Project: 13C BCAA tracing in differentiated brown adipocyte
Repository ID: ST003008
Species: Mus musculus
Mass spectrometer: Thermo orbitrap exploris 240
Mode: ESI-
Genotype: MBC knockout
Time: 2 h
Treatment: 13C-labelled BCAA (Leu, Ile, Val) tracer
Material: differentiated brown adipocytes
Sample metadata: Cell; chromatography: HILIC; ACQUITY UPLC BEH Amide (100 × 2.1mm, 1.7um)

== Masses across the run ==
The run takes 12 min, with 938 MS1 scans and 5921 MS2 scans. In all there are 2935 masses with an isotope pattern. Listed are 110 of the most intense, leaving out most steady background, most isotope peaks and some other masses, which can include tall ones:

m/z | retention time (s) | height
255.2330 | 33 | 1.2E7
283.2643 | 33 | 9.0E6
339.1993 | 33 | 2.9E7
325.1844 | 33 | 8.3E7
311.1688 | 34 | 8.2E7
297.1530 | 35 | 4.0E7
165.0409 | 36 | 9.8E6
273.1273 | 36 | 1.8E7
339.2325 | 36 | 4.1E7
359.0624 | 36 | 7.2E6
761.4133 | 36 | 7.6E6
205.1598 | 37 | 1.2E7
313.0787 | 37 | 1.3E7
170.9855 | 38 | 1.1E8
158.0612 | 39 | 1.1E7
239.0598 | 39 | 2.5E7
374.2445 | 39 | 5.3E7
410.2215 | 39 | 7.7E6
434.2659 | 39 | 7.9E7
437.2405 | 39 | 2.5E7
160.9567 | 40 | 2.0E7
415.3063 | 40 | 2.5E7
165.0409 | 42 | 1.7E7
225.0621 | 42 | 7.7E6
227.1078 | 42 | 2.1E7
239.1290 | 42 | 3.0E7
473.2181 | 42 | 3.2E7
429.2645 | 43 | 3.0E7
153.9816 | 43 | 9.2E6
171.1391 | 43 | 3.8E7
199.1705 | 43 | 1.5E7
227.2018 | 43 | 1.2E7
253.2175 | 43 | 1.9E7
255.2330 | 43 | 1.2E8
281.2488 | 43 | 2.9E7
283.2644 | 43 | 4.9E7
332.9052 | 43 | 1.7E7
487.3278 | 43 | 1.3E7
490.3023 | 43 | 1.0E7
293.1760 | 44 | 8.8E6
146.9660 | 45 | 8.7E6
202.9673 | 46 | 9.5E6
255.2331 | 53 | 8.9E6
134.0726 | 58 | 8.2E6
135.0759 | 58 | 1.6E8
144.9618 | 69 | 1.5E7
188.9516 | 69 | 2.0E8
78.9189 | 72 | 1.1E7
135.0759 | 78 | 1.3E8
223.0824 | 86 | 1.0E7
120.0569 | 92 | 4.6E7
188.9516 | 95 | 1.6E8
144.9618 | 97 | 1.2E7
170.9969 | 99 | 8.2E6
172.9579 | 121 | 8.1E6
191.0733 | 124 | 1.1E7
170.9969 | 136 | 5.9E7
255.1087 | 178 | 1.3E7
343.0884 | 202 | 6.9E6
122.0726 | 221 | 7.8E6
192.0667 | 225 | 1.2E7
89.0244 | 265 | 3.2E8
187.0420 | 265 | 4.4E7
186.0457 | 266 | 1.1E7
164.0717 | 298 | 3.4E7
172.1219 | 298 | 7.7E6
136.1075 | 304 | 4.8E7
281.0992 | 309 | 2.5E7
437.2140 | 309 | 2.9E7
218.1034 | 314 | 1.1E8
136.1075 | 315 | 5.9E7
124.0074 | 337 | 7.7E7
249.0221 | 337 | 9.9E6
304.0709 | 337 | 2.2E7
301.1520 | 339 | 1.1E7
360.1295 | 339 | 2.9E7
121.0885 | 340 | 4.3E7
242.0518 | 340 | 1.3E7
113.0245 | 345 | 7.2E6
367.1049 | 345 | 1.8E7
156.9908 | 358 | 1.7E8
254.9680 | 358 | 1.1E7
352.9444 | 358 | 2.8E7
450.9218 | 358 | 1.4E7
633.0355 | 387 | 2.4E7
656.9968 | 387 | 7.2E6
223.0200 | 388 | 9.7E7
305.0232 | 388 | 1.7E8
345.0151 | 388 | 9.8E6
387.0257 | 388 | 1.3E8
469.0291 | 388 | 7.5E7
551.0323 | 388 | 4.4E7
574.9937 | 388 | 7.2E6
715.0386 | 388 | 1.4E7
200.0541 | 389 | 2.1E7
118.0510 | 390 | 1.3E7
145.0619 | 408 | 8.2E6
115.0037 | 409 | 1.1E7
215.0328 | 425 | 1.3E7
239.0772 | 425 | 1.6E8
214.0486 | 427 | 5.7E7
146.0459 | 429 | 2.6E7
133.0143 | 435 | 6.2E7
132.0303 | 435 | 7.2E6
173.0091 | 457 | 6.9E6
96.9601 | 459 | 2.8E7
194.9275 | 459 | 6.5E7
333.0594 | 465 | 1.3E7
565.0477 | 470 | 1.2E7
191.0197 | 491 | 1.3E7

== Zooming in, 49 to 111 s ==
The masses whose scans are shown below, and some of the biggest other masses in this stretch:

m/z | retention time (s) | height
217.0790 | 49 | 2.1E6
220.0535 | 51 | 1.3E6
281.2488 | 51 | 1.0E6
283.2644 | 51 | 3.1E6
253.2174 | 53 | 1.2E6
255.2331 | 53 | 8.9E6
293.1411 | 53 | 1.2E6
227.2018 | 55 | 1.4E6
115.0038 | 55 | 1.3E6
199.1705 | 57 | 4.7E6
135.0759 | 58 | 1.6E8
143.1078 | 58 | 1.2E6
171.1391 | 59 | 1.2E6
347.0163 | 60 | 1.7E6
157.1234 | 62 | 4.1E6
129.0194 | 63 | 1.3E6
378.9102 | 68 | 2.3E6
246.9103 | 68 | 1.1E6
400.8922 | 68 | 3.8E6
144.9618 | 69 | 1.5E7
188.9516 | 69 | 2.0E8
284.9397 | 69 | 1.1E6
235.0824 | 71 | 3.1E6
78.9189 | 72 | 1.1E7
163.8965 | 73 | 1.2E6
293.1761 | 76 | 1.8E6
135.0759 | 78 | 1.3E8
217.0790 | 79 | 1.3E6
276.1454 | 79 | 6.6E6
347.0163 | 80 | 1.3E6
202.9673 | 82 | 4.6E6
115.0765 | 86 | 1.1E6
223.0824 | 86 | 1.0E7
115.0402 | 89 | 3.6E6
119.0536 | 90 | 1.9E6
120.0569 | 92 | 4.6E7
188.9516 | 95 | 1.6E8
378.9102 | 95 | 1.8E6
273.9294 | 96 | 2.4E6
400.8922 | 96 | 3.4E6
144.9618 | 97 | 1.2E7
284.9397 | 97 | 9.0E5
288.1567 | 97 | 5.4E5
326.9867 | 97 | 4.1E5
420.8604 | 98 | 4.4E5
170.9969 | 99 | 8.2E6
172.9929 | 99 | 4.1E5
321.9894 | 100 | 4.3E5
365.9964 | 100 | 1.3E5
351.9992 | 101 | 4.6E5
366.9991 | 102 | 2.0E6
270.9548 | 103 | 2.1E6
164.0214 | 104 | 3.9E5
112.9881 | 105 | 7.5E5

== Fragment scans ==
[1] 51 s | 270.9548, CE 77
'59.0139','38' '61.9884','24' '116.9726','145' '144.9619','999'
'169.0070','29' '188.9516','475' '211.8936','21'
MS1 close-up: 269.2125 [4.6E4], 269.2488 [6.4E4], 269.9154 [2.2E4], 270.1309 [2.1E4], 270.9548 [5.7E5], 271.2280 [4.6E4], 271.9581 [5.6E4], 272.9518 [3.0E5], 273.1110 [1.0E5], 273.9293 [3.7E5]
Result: Ion C9H6Cl2NaO4-, likely [M-H+HCOONa]- of C8H6Cl2O2; structure open. This ion alone may not settle the call.
Fragment ions:
m/z 116.9726 C2H3ClNaO2-
m/z 144.9619 C6H3Cl2-
m/z 188.9516 C7H3Cl2O2- loss of C2H3NaO2

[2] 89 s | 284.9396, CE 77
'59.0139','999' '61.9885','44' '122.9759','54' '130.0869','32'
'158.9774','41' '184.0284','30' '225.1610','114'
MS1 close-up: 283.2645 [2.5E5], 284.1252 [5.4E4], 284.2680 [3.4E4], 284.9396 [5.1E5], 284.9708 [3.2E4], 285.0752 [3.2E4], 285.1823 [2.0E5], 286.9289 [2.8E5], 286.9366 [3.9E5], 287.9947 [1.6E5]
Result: Reads as inorganic or metal-containing ion. A better scan would help confirm this.

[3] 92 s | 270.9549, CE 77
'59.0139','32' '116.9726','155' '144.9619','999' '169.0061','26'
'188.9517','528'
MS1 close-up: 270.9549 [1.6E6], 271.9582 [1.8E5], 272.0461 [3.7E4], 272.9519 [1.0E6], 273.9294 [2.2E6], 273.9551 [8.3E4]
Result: Reads as inorganic or metal-containing ion.

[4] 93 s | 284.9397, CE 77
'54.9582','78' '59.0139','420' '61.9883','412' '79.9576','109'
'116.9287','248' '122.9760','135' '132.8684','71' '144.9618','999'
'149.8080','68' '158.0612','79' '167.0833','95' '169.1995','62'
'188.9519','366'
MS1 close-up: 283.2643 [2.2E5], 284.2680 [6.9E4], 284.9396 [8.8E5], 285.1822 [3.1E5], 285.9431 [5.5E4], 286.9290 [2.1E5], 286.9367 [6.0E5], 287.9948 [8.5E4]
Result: Reads as inorganic or metal-containing ion.

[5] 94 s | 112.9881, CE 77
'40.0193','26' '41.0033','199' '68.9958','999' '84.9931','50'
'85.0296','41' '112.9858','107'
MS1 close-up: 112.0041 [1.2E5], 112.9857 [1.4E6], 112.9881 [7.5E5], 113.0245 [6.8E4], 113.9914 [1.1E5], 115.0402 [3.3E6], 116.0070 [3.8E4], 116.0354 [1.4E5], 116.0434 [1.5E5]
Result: Ion C4HO4-, likely [M-H]- of C4H2O4; structure open.

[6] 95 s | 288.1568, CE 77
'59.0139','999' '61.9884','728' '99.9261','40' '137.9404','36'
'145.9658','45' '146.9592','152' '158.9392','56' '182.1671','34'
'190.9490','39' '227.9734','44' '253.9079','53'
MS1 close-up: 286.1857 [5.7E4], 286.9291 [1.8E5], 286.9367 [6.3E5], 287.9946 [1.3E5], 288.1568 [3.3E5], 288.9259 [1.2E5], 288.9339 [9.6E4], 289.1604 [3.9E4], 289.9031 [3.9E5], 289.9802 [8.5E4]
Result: Small ions: 59.0139 C2H3O2-. Ranked ion formulas (unconfirmed): C12H22N3O5- 0.45.

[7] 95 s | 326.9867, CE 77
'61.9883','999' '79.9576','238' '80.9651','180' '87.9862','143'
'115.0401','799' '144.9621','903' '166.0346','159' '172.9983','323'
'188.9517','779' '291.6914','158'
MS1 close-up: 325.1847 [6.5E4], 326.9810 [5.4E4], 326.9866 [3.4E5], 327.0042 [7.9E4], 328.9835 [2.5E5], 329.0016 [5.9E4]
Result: Reads as inorganic or metal-containing ion. A better scan would help confirm this.

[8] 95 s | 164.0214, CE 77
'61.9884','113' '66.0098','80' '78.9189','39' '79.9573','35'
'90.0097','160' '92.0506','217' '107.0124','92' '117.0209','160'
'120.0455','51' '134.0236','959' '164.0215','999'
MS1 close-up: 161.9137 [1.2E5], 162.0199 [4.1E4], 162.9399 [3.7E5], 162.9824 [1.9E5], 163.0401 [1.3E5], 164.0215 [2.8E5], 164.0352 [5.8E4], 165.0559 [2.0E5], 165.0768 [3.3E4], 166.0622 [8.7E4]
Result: Ion formula C5H2N5O2-; adduct and structure open.

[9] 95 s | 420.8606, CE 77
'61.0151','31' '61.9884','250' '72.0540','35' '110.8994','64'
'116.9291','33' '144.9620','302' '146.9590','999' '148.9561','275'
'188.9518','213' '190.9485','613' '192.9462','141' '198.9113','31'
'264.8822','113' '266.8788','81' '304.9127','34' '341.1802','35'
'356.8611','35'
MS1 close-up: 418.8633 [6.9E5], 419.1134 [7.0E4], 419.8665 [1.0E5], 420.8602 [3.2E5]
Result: Reads as inorganic or metal-containing ion.

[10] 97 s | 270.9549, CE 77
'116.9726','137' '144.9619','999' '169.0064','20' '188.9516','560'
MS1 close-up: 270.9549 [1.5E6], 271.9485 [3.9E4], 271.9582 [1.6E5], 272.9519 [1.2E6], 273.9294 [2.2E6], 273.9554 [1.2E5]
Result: Reads as inorganic or metal-containing ion.

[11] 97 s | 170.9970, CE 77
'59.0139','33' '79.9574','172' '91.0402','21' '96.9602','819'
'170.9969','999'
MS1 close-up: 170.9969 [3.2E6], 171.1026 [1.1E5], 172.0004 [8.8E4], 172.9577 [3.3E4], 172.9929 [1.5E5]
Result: Ion formula C3H7O6S-; adduct and structure open. A better scan would help confirm this.
Fragment ions:
m/z 59.0139 C2H3O2-
m/z 96.9602 HO4S- loss of C3H6O2
m/z 170.9969 C3H7O6S- (precursor)

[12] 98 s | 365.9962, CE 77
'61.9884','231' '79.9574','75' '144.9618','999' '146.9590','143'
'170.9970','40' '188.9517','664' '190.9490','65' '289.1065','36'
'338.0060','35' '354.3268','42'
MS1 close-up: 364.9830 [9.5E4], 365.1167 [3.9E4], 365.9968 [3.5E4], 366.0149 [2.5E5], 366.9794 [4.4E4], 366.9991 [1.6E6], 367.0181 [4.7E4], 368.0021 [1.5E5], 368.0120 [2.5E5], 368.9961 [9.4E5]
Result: Reads as inorganic or metal-containing ion. The spectrum may be mixed.

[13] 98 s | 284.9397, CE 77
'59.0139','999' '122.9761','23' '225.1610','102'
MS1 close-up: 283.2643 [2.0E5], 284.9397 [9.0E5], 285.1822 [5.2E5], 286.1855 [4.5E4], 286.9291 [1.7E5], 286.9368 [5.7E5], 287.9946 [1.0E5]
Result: Reads as inorganic or metal-containing ion. A better scan would help confirm this.

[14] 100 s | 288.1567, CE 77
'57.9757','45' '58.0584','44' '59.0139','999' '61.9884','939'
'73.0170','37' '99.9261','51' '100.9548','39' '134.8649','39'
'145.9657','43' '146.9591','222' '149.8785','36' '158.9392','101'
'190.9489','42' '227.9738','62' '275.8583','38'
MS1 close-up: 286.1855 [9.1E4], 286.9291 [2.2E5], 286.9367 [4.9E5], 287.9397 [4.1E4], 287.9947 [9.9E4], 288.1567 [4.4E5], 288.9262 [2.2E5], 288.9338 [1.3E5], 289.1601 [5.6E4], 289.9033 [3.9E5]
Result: Small ions: 59.0139 C2H3O2-. Ranked ion formulas (unconfirmed): C12H22N3O5- 0.41.

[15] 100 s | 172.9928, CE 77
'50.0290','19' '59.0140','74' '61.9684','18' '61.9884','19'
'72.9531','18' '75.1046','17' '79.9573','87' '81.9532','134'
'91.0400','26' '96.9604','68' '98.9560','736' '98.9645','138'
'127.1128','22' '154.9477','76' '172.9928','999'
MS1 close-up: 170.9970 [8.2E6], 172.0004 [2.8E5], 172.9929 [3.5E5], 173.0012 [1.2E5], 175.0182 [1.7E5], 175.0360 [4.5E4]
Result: Reads as inorganic or metal-containing ion.

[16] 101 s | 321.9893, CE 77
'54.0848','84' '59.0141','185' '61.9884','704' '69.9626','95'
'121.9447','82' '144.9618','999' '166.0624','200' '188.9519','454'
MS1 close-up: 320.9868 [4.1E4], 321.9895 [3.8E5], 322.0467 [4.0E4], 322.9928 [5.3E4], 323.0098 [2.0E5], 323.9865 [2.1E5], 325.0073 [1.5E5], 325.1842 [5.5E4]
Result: Reads as inorganic or metal-containing ion. A better scan would help confirm this.

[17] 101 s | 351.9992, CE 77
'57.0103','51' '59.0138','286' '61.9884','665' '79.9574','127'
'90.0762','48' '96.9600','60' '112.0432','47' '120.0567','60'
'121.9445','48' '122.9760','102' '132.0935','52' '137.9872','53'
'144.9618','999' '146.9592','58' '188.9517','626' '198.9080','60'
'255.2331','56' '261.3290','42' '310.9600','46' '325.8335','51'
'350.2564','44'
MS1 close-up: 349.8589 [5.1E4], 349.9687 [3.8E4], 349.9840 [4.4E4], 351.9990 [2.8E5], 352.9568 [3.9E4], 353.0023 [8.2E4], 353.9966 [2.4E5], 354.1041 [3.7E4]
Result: Reads as inorganic or metal-containing ion.

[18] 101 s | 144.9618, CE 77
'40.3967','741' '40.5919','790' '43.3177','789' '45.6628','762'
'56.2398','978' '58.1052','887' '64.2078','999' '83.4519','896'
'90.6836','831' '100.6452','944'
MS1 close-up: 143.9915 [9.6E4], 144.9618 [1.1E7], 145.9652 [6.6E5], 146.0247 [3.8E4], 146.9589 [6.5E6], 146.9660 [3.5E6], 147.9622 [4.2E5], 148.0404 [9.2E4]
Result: Ion formula C6H3Cl2-; adduct and structure open. Possibly formed in the source. Much of the strong signal is not assigned to this ion.

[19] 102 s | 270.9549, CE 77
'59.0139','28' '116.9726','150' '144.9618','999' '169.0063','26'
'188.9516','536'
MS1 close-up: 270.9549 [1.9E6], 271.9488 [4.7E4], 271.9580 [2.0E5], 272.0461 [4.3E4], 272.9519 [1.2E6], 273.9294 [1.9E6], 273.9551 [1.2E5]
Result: Reads as inorganic or metal-containing ion.

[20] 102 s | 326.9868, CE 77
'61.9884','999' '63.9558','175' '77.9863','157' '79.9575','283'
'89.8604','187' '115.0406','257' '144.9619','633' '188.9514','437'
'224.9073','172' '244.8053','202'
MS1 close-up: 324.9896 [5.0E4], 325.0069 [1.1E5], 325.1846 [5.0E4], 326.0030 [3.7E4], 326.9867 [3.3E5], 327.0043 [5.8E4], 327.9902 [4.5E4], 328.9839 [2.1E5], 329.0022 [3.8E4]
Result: Reads as inorganic or metal-containing ion.

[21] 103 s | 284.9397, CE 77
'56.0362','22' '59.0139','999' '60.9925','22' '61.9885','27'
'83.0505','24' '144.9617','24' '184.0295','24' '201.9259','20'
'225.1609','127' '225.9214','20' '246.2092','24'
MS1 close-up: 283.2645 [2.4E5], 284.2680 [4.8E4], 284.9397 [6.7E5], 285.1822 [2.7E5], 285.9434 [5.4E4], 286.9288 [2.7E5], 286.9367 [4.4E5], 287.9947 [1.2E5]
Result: Reads as inorganic or metal-containing ion. A better scan would help confirm this.

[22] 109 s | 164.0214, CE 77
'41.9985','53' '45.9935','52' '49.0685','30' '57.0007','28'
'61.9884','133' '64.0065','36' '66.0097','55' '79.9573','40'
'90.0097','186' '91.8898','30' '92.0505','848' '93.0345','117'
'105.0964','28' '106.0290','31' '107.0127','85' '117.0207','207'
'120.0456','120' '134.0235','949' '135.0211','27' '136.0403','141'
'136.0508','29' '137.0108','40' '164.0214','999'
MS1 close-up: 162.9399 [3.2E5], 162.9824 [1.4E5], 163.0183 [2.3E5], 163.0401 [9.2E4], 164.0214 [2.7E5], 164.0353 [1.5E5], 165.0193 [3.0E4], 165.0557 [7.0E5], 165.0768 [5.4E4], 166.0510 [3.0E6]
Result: Ion formula C5H2N5O2-; adduct and structure open.

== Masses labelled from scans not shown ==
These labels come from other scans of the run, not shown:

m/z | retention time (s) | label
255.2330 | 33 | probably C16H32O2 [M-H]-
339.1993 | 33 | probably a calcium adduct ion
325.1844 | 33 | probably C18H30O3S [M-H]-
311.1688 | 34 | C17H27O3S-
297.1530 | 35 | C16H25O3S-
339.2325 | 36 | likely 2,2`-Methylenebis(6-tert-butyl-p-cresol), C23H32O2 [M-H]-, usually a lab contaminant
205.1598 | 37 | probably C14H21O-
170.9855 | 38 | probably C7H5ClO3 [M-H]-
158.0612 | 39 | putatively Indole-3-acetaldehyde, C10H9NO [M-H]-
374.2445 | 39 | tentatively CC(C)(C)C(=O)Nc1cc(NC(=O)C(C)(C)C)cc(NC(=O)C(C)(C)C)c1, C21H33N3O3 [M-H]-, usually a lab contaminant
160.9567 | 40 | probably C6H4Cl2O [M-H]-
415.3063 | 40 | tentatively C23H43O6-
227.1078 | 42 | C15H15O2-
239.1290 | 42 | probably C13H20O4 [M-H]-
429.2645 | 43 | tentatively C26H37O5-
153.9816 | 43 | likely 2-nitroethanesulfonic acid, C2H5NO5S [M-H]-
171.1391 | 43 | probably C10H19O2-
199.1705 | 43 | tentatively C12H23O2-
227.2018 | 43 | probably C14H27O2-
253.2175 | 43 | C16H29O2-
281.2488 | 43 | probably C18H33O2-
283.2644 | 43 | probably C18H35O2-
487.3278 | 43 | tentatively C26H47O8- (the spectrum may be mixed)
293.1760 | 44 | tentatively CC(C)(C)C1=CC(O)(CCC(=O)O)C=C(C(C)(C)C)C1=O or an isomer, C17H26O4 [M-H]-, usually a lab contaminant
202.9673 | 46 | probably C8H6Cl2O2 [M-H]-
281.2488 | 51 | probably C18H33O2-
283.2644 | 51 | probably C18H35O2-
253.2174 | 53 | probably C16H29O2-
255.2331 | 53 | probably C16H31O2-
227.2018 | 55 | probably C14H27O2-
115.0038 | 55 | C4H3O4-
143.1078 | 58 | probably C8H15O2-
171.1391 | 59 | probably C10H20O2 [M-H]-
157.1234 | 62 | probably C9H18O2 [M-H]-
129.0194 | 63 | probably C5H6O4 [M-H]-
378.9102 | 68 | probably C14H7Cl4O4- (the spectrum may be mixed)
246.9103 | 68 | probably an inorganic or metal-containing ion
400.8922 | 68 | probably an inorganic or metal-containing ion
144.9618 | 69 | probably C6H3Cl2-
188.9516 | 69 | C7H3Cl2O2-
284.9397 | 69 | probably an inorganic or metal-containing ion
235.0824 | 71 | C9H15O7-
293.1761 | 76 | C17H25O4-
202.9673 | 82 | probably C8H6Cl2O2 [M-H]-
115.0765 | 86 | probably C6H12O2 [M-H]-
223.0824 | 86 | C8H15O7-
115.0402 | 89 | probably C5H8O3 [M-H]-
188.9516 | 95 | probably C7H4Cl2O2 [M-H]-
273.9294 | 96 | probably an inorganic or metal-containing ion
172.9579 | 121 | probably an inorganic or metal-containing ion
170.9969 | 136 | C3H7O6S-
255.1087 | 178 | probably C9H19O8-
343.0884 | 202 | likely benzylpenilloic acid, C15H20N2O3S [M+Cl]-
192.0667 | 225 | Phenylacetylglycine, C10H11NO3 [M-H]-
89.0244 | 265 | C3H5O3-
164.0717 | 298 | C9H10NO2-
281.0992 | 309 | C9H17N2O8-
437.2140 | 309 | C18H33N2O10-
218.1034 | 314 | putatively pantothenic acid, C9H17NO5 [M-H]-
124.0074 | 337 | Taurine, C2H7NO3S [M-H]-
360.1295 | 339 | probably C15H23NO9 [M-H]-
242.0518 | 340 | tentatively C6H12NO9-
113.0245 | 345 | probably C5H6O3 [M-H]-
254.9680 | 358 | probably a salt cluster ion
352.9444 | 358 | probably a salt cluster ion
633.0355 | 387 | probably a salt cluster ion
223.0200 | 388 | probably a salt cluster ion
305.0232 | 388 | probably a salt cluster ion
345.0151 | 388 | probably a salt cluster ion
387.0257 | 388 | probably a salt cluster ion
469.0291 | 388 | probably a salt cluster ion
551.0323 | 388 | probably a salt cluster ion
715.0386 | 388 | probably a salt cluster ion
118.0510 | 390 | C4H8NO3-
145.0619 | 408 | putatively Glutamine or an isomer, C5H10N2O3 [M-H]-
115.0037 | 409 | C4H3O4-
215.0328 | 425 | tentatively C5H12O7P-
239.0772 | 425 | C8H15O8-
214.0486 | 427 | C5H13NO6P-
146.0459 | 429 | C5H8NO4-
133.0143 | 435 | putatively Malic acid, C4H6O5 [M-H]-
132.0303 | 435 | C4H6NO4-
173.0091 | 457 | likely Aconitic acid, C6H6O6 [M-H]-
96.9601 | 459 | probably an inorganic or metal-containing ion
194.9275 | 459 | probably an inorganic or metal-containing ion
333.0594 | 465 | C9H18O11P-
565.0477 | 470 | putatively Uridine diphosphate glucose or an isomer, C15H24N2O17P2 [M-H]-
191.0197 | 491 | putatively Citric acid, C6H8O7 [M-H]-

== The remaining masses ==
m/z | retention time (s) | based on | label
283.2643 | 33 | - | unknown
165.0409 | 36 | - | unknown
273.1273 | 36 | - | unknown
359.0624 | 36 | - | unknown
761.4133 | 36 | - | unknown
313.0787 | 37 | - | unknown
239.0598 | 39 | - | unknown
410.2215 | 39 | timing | probably [M+Cl]- of the molecule that gives 374.2445 (C21H33N3O3), usually a lab contaminant
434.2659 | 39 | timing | probably [M+CH3COO]- of the molecule that gives 374.2445 (C21H33N3O3), usually a lab contaminant
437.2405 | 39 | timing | probably [M+NO3]- of the molecule that gives 374.2445 (C21H33N3O3), usually a lab contaminant
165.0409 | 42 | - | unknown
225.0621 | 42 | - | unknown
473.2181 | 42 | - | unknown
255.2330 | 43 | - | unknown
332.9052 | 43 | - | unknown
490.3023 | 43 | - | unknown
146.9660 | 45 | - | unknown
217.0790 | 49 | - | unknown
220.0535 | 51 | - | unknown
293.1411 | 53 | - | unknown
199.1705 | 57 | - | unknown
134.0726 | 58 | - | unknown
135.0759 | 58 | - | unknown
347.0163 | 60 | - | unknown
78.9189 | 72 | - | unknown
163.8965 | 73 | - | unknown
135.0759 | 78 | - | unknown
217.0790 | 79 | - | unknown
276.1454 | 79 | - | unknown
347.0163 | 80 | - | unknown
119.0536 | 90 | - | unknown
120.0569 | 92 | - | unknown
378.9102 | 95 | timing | probably [2M-H]- of the molecule that gives 188.9516 (C7H4Cl2O2)
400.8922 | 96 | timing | probably [2M+Na-2H]- of the molecule that gives 188.9516 (C7H4Cl2O2)
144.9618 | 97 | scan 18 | probably C6H3Cl2- (the spectrum may be mixed)
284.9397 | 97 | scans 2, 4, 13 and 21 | probably an inorganic or metal-containing ion
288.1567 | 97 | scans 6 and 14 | unknown
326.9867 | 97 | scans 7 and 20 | probably an inorganic or metal-containing ion
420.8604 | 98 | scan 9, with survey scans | probably an isotope peak of 418.8633
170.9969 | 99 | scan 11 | probably C3H7O6S-
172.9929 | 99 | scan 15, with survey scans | probably an isotope peak of 170.9969
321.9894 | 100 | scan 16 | probably an inorganic or metal-containing ion
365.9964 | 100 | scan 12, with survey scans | probably an isotope peak of 363.9994
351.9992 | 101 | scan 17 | probably an inorganic or metal-containing ion
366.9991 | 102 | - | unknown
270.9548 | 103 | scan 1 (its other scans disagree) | probably C8H6Cl2O2 [M-H+HCOONa]-
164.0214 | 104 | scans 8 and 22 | probably C5H2N5O2-
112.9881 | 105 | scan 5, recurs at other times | probably C4H2O4 [M-H]- (perhaps background, or a peak's tail)
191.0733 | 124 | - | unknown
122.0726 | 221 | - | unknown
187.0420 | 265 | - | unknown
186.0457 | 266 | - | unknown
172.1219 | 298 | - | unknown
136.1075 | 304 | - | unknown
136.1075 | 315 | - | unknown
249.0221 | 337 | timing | probably [2M-H]- of the molecule that gives 124.0074 (Taurine)
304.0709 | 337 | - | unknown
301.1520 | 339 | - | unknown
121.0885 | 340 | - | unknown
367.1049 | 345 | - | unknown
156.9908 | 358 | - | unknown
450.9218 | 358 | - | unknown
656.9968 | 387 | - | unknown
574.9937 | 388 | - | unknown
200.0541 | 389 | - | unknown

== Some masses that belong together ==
- At 39 s, 4 masses probably come from one molecule, tentatively CC(C)(C)C(=O)Nc1cc(NC(=O)C(C)(C)C)cc(NC(=O)C(C)(C)C)c1 (C21H33N3O3), usually a lab contaminant: 374.2445 [M-H]-, 434.2659 [M+CH3COO]-, 410.2215 [M+Cl]- and 437.2405 [M+NO3]-.
- At 95 s, 3 masses probably come from one molecule, C7H4Cl2O2: 188.9516 [M-H]-, 378.9102 [2M-H]- and 400.8922 [2M+Na-2H]-.
- At 337 s, 2 masses probably come from one molecule, Taurine (C2H7NO3S): 124.0074 [M-H]- and 249.0221 [2M-H]-.